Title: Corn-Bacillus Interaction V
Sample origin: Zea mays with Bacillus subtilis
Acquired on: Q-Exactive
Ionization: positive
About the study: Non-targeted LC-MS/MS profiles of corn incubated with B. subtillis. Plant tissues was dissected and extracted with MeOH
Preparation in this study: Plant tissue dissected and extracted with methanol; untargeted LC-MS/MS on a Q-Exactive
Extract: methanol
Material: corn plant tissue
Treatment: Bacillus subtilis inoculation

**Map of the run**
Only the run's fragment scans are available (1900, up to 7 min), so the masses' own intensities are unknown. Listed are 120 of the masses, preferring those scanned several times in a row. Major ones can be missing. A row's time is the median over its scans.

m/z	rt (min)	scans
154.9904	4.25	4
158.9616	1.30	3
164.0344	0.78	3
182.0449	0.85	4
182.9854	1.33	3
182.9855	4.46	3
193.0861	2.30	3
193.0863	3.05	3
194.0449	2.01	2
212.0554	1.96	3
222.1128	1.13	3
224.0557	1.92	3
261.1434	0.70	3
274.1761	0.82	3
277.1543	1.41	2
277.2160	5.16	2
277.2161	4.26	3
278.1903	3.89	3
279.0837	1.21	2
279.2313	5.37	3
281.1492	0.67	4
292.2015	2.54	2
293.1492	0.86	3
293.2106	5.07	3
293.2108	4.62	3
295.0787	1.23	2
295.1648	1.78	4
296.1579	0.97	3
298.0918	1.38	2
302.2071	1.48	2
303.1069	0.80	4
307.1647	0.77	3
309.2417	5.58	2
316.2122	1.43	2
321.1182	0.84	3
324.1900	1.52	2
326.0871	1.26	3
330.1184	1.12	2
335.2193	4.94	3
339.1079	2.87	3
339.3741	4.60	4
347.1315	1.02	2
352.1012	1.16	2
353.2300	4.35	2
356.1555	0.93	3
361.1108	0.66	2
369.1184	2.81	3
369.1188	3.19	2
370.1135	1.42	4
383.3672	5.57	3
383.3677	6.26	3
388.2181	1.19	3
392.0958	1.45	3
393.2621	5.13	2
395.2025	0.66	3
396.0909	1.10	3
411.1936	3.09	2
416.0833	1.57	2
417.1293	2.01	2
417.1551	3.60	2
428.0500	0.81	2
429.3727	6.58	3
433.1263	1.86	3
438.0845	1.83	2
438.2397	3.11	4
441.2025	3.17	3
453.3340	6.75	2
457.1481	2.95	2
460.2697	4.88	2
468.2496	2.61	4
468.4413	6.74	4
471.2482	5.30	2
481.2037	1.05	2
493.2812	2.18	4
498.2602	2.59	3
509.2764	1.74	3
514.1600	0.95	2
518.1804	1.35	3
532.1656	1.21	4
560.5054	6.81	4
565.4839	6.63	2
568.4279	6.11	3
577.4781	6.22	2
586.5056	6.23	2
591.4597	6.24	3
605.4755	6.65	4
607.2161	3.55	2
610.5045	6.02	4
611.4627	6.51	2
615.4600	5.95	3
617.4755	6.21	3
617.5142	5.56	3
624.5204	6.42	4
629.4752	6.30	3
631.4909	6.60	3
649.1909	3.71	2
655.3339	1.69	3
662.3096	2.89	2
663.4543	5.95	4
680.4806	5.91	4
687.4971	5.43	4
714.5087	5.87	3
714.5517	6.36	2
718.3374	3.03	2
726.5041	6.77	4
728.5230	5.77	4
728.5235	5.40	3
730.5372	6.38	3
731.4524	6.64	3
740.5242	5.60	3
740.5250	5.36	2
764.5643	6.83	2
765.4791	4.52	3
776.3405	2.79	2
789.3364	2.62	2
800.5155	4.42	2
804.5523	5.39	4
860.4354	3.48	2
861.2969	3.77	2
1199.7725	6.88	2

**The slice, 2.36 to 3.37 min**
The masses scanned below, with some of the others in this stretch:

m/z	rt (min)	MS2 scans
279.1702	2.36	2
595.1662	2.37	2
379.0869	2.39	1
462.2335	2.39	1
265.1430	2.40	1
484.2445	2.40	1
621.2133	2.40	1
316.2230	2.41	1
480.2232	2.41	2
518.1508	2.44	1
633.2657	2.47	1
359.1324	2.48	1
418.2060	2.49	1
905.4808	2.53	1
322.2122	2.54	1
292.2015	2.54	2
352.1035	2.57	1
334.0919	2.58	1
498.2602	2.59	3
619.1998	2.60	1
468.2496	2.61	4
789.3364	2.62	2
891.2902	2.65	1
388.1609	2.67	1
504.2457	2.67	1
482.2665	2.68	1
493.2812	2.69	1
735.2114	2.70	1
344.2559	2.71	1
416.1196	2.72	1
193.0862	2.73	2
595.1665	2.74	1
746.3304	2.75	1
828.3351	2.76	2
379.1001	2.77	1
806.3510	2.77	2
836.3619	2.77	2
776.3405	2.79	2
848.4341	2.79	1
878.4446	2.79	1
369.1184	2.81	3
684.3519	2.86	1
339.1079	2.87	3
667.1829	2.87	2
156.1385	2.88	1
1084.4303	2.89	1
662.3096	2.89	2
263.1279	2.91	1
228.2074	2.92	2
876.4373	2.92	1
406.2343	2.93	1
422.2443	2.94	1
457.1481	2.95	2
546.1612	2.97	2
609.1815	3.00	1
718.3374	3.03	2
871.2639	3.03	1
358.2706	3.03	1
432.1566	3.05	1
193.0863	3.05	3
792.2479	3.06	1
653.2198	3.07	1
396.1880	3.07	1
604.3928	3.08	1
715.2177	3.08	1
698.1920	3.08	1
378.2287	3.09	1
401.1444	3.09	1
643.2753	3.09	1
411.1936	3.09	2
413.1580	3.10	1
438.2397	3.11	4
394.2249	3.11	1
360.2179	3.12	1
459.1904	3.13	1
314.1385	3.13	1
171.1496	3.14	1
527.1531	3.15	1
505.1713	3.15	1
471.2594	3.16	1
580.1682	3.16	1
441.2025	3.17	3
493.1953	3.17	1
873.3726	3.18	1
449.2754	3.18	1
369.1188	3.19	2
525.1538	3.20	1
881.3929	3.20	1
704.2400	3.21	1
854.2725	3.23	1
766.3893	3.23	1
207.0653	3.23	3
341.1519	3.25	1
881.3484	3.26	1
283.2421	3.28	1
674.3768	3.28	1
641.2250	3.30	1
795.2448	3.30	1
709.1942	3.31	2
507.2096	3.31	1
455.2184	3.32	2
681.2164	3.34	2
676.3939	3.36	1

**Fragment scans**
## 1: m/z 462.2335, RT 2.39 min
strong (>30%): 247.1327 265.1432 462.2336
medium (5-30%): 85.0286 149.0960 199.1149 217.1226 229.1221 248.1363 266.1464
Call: Tentatively dihydrophaseic acid 4-O-glucoside, CC(C=CC1(O)C2(C)COC1(C)CC(OC1OC(CO)C(O)C(O)C1O)C2)=CC(=O)O or a related isomer (C21H32O10, [M+NH4]+).
Structure candidates for C21H32O10 [M+NH4]+, most likely first: 42% dihydrophaseic acid 4-O-glucoside, CC(C=CC1(O)C2(C)COC1(C)CC(OC1OC(CO)C(O)C(O)C1O)C2)=CC(=O)O | 11% CC1C2(OC3OC(CO)C(O)C(O)C3O)CC34CC(=O)OC3(CC(O)C4C)C1(C)CO2 | 47% other

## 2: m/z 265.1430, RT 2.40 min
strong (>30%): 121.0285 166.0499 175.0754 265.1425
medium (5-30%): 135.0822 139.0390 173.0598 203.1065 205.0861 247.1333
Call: Mass differences fit H2O to 247.1333.

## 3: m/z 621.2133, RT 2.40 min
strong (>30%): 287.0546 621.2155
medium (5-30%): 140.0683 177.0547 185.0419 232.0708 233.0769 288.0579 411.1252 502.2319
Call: Tentatively COc1cc(C(O)C(COC2OC(CO)C(O)C(O)C2O)Oc2c(OC)cc(C=CCO)cc2OC)cc(OC)c1O or a related isomer (C28H38O14, [M+Na]+).
Structure candidates for C28H38O14 [M+Na]+, most likely first: 12% COc1cc(C(O)C(COC2OC(CO)C(O)C(O)C2O)Oc2c(OC)cc(C=CCO)cc2OC)cc(OC)c1O | 88% other

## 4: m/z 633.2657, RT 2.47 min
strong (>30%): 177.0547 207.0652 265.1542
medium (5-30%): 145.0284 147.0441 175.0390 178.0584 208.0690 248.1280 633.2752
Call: C31H41N2O12+; most likely C31H40N2O12 as [M+H]+. No structure assigned.

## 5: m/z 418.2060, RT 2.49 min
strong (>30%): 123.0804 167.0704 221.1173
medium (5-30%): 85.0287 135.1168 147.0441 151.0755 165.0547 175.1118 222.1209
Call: C19H32NO9+; most likely C19H28O9 as [M+NH4]+. No structure assigned.

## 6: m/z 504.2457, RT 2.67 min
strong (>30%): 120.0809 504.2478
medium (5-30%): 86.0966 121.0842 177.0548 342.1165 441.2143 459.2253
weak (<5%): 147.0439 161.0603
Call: C27H35N3NaO5+; most likely C27H35N3O5 as [M+Na]+. No structure assigned. This ion alone may not settle the call.

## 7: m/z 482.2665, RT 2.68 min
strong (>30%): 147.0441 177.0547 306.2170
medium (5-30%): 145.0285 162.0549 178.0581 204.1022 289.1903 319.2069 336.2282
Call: No annotation.

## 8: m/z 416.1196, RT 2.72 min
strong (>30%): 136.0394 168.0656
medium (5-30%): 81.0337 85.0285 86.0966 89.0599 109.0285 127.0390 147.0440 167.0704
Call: C17H22NO11+; most likely C17H21NO11 as [M+H]+. No structure assigned.

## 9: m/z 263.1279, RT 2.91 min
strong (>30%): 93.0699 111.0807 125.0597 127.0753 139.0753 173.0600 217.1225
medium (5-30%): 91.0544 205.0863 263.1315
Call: Ion formula C15H19O4+; adduct and structure open.

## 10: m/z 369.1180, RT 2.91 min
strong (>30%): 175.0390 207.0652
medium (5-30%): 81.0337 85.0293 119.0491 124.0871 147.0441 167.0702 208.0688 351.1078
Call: Ion formula C17H21O9+; adduct and structure open.

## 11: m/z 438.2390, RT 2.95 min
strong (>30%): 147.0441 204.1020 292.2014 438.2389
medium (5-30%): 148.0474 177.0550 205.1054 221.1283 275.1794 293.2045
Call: Tentative: Dicoumaroyl Spermidine (C25H31N3O4, [M+H]+), O=C(C=Cc1ccc(O)cc1)NCCCCNCCCNC(=O)C=Cc1ccc(O)cc1, or a close isomer. Class: Benzenoids > Benzene and substituted derivatives.

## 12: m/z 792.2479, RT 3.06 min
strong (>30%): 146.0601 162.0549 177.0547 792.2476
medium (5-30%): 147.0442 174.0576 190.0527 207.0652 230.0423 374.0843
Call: Not annotated.

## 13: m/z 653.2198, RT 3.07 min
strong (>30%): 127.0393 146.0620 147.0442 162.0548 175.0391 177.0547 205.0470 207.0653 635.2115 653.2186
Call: Mass differences fit H2O to 635.2115. Best ion formula, uncertain: C29H37N2O15+. This ion alone may not settle the call.

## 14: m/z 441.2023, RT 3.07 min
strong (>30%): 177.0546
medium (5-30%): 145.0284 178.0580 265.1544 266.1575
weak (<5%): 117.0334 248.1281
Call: [M+H]+, C24H28N2O6, COc1cc(C=CC(=O)NCCCCNC(=O)C=Cc2ccc(O)c(OC)c2)ccc1O, Diferuloyl putrescine [level 2]

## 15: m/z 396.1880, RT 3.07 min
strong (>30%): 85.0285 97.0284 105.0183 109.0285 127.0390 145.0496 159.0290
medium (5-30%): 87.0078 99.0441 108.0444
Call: C16H30NO10+; most likely C16H26O10 as [M+NH4]+. No structure assigned.
Structure candidates for C16H26O10 [M+NH4]+, most likely first: 15% CCCCCCC(=O)OC1OC(COC(=O)CC(=O)O)C(O)C(O)C1O (in silico) | 85% other

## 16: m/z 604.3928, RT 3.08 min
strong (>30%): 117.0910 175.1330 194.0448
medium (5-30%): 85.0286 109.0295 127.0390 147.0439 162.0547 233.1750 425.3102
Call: Best ion formula, uncertain: C27H58NO13+.

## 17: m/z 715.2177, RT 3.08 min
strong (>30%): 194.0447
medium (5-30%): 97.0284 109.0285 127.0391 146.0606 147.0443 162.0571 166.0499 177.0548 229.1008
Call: Unassigned.

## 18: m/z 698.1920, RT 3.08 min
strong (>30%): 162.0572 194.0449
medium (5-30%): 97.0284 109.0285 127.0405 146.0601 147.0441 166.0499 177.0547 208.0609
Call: No confident match or formula.

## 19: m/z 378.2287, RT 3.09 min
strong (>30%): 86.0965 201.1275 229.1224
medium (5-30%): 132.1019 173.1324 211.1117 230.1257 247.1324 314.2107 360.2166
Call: C21H32NO5+; most likely C21H31NO5 as [M+H]+. No structure assigned.

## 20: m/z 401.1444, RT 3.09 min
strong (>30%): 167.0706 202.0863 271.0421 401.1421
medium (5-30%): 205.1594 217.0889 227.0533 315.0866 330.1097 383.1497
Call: Elutes with scan 15, and the two masses fit one molecule, C16H26O10, as [M+NH4]+ there and [M+Na]+ here. Without that clue: No confident match or formula.

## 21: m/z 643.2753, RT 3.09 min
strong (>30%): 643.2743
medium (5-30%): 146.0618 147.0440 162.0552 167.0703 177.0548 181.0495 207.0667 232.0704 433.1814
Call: No annotation.

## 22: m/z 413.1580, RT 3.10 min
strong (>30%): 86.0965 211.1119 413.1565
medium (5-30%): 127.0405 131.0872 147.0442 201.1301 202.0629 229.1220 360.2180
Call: Fragments with one fitting formula: 86.0965 C5H12N+.

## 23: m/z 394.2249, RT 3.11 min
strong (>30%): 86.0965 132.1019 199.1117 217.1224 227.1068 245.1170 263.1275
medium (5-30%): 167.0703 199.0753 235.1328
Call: C21H32NO6+; most likely C21H31NO6 as [M+H]+. No structure assigned.

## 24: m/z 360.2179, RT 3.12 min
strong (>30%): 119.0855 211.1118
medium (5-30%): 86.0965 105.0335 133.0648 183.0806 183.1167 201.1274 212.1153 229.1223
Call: Comes out with scan 19, and together they fit one molecule, C21H31NO5, as [M+H]+ there and [M+H-H2O]+ here. So this ion is probably C21H30NO4+.

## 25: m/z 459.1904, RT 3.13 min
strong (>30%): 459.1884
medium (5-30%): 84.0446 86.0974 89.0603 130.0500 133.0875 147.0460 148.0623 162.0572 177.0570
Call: Fragments with one fitting formula: 130.0500 C5H8NO3+, 89.0603 C4H9O2+, 86.0974 C5H12N+, 84.0446 C4H6NO+.

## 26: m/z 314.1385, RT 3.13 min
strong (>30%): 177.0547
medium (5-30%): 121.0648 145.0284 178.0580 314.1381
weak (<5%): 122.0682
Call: [M+H]+ of feruloyltyramine (C18H19NO4); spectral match. COc1cc(C=CC(O)=NCCc2ccc(O)cc2)ccc1O Isomers are not excluded. Compound class: Benzenoids / Phenols.

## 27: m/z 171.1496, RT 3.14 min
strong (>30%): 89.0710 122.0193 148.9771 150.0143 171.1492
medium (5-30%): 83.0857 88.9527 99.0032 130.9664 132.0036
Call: Best ion formula, uncertain: C9H19N2O+. This spectrum alone may not be enough to confirm it. Much of the strong signal is not assigned to this ion.

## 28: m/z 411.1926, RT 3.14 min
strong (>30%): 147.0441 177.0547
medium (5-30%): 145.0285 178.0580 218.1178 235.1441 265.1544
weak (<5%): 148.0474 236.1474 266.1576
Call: Likely COc1cc(C=CC(=O)NCCCCNC(=O)C=Cc2ccc(O)cc2)ccc1O (C23H26N2O5, [M+H]+).
Structure candidates for C23H26N2O5 [M+H]+, most likely first: 72% COc1cc(C=CC(=O)NCCCCNC(=O)C=Cc2ccc(O)cc2)ccc1O | 4% Coumaroyl feruloylputrescine, COc1cc(C=CC(=O)N(CCCCN)C(=O)C=Cc2ccc(O)cc2)ccc1O | 24% other

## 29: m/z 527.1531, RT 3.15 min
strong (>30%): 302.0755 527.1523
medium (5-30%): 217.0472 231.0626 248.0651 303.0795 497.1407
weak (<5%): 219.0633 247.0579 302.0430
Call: C25H28NaO11+; most likely C25H28O11 as [M+Na]+. No structure assigned.

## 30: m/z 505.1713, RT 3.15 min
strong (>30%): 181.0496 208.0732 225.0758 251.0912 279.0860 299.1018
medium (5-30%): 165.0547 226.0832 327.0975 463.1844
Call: Comes out with scan 29, and the two masses fit one molecule, C25H28O11, as [M+Na]+ there and [M+H]+ here. The ion is then C25H29O11+.

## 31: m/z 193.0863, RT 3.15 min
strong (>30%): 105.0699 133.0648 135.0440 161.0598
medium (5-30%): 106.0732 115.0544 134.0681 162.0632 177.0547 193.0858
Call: Ion formula C11H13O3+; adduct and structure open. Class: Phenols.

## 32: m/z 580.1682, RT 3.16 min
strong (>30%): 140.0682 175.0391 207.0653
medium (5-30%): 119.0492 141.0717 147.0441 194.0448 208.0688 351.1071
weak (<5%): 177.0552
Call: Best ion formula, uncertain: C26H30NO14+.

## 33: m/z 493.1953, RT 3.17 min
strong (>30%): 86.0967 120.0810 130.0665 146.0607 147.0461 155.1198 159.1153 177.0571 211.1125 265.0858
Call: Fragments with one fitting formula: 120.0810 C8H10N+, 86.0967 C5H12N+.

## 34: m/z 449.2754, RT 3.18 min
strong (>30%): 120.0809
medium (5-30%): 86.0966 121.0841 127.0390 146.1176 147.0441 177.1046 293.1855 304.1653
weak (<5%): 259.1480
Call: Best ion formula, uncertain: C23H37N4O5+.

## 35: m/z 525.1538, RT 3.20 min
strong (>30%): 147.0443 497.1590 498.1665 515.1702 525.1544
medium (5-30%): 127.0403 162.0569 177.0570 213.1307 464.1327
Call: Mass differences fit CO to 497.1590.

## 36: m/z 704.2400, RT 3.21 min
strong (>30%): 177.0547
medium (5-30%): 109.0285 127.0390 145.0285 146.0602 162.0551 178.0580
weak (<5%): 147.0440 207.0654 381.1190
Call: C30H42NO18+; most likely C30H38O18 as [M+NH4]+. No structure assigned.
Structure candidates for C30H38O18 [M+NH4]+, most likely first: 8% COc1cc(C=CC(=O)OCC2OC(COC(C)=O)(OC3OC(COC(C)=O)C(OC(C)=O)C(O)C3OC(C)=O)C(O)C2O)ccc1O | 6% COc1cc(C=CC(=O)OC2C(O)C(CO)OC2(COC(C)=O)OC2OC(COC(C)=O)C(O)C(OC(C)=O)C2OC(C)=O)ccc1O | 4% COc1cc(C=CC(=O)OC2C(O)C(CO)OC2(COC(C)=O)OC2OC(COC(C)=O)C(OC(C)=O)C(OC(C)=O)C2O)ccc1O (in silico) | 82% other

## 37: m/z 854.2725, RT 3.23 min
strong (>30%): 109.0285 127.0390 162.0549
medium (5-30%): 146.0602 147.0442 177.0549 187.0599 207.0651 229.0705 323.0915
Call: Unassigned.

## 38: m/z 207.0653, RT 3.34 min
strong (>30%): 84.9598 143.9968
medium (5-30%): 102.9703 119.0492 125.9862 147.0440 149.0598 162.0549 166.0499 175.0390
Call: Likely calcium adduct ion: CaC5H15N2O4+. Possibly formed in the source.

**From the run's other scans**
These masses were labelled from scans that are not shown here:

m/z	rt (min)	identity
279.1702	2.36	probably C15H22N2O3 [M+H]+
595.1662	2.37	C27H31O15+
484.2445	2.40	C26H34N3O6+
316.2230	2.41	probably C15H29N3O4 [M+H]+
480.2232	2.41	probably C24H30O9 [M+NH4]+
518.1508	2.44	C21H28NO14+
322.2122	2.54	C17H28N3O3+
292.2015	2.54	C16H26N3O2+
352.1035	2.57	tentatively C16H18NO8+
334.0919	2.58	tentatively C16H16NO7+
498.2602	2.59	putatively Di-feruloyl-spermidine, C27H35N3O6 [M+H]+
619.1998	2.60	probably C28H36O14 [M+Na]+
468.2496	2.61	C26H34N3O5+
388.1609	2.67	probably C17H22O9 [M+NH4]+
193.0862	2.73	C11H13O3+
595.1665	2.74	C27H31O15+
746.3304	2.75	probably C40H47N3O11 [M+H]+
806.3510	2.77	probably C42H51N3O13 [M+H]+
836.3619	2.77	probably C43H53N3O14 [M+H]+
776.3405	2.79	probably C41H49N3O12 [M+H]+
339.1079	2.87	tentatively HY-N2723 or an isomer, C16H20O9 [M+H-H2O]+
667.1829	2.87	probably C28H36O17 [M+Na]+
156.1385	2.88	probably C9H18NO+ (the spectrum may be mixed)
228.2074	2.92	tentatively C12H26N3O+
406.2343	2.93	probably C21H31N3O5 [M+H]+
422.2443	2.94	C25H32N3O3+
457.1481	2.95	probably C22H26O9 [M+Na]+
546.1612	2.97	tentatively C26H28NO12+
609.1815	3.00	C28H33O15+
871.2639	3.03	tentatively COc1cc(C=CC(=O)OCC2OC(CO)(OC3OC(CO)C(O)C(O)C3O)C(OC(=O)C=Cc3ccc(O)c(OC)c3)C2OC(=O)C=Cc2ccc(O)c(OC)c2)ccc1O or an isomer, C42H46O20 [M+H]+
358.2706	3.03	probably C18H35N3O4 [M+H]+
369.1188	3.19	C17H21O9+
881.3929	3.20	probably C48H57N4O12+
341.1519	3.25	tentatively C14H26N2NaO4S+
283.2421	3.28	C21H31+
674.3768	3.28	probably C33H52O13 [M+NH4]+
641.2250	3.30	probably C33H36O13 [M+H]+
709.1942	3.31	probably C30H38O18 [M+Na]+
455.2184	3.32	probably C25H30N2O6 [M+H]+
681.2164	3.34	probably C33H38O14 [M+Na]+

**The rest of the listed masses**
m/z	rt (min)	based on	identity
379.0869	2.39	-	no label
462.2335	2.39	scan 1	tentatively dihydrophaseic acid 4-O-glucoside or an isomer, C21H32O10 [M+NH4]+
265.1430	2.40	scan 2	no label
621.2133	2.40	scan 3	tentatively COc1cc(C(O)C(COC2OC(CO)C(O)C(O)C2O)Oc2c(OC)cc(C=CCO)cc2OC)cc(OC)c1O or an isomer, C28H38O14 [M+Na]+
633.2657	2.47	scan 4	probably C31H40N2O12 [M+H]+
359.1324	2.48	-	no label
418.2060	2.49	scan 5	probably C19H28O9 [M+NH4]+
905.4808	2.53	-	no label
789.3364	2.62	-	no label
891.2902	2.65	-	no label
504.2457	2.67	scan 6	probably C27H35N3O5 [M+Na]+
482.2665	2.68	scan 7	no label
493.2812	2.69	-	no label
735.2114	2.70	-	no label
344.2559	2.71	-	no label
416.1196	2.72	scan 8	probably C17H21NO11 [M+H]+
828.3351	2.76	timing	probably [M+Na]+ of the molecule that gives 806.3510 (C42H51N3O13)
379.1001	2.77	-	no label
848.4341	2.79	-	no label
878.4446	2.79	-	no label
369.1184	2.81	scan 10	C17H21O9+
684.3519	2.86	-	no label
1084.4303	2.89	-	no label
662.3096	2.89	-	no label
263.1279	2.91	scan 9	C15H19O4+
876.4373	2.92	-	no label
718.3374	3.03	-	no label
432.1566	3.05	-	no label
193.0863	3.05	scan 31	C11H13O3+
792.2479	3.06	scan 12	no label
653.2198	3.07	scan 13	tentatively C29H37N2O15+
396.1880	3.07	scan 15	probably C16H26O10 [M+NH4]+
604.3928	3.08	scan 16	tentatively C27H58NO13+
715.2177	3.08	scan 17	no label
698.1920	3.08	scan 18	no label
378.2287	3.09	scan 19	probably C21H31NO5 [M+H]+
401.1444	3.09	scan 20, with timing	probably [M+Na]+ of the molecule that gives 396.1880 (C16H26O10)
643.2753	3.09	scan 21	no label
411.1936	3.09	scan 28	likely COc1cc(C=CC(=O)NCCCCNC(=O)C=Cc2ccc(O)cc2)ccc1O, C23H26N2O5 [M+H]+
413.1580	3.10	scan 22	no label
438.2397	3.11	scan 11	tentatively Dicoumaroyl Spermidine or an isomer, C25H31N3O4 [M+H]+
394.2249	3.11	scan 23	probably C21H31NO6 [M+H]+
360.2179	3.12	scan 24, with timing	probably [M+H-H2O]+ of the molecule that gives 378.2287 (C21H31NO5)
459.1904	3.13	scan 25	no label
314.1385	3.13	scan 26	putatively feruloyltyramine, C18H19NO4 [M+H]+
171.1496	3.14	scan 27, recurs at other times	tentatively C9H19N2O+ (the spectrum may be mixed) (perhaps background, or a peak's tail)
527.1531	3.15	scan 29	probably C25H28O11 [M+Na]+
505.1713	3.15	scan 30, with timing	probably [M+H]+ of the molecule that gives 527.1531 (C25H28O11)
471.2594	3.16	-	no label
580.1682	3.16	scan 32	tentatively C26H30NO14+
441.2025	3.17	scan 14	putatively Diferuloyl putrescine, C24H28N2O6 [M+H]+
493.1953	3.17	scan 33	no label
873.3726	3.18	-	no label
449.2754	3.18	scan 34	tentatively C23H37N4O5+
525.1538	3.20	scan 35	no label
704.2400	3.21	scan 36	probably C30H38O18 [M+NH4]+
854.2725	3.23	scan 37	no label
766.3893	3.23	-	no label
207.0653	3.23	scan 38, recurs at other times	probably a calcium adduct ion (perhaps background, or a peak's tail)
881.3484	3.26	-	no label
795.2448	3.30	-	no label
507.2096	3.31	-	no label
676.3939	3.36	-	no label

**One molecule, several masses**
- At 2.77 min, 2 masses probably come from one molecule, C42H51N3O13: 806.3510 [M+H]+ and 828.3351 [M+Na]+.
- At 3.07 min, 2 masses probably come from one molecule, C16H26O10: 396.1880 [M+NH4]+ and 401.1444 [M+Na]+.
- At 3.09 min, 2 masses probably come from one molecule, C21H31NO5: 378.2287 [M+H]+ and 360.2179 [M+H-H2O]+.
- At 3.15 min, 2 masses probably come from one molecule, C25H28O11: 527.1531 [M+Na]+ and 505.1713 [M+H]+.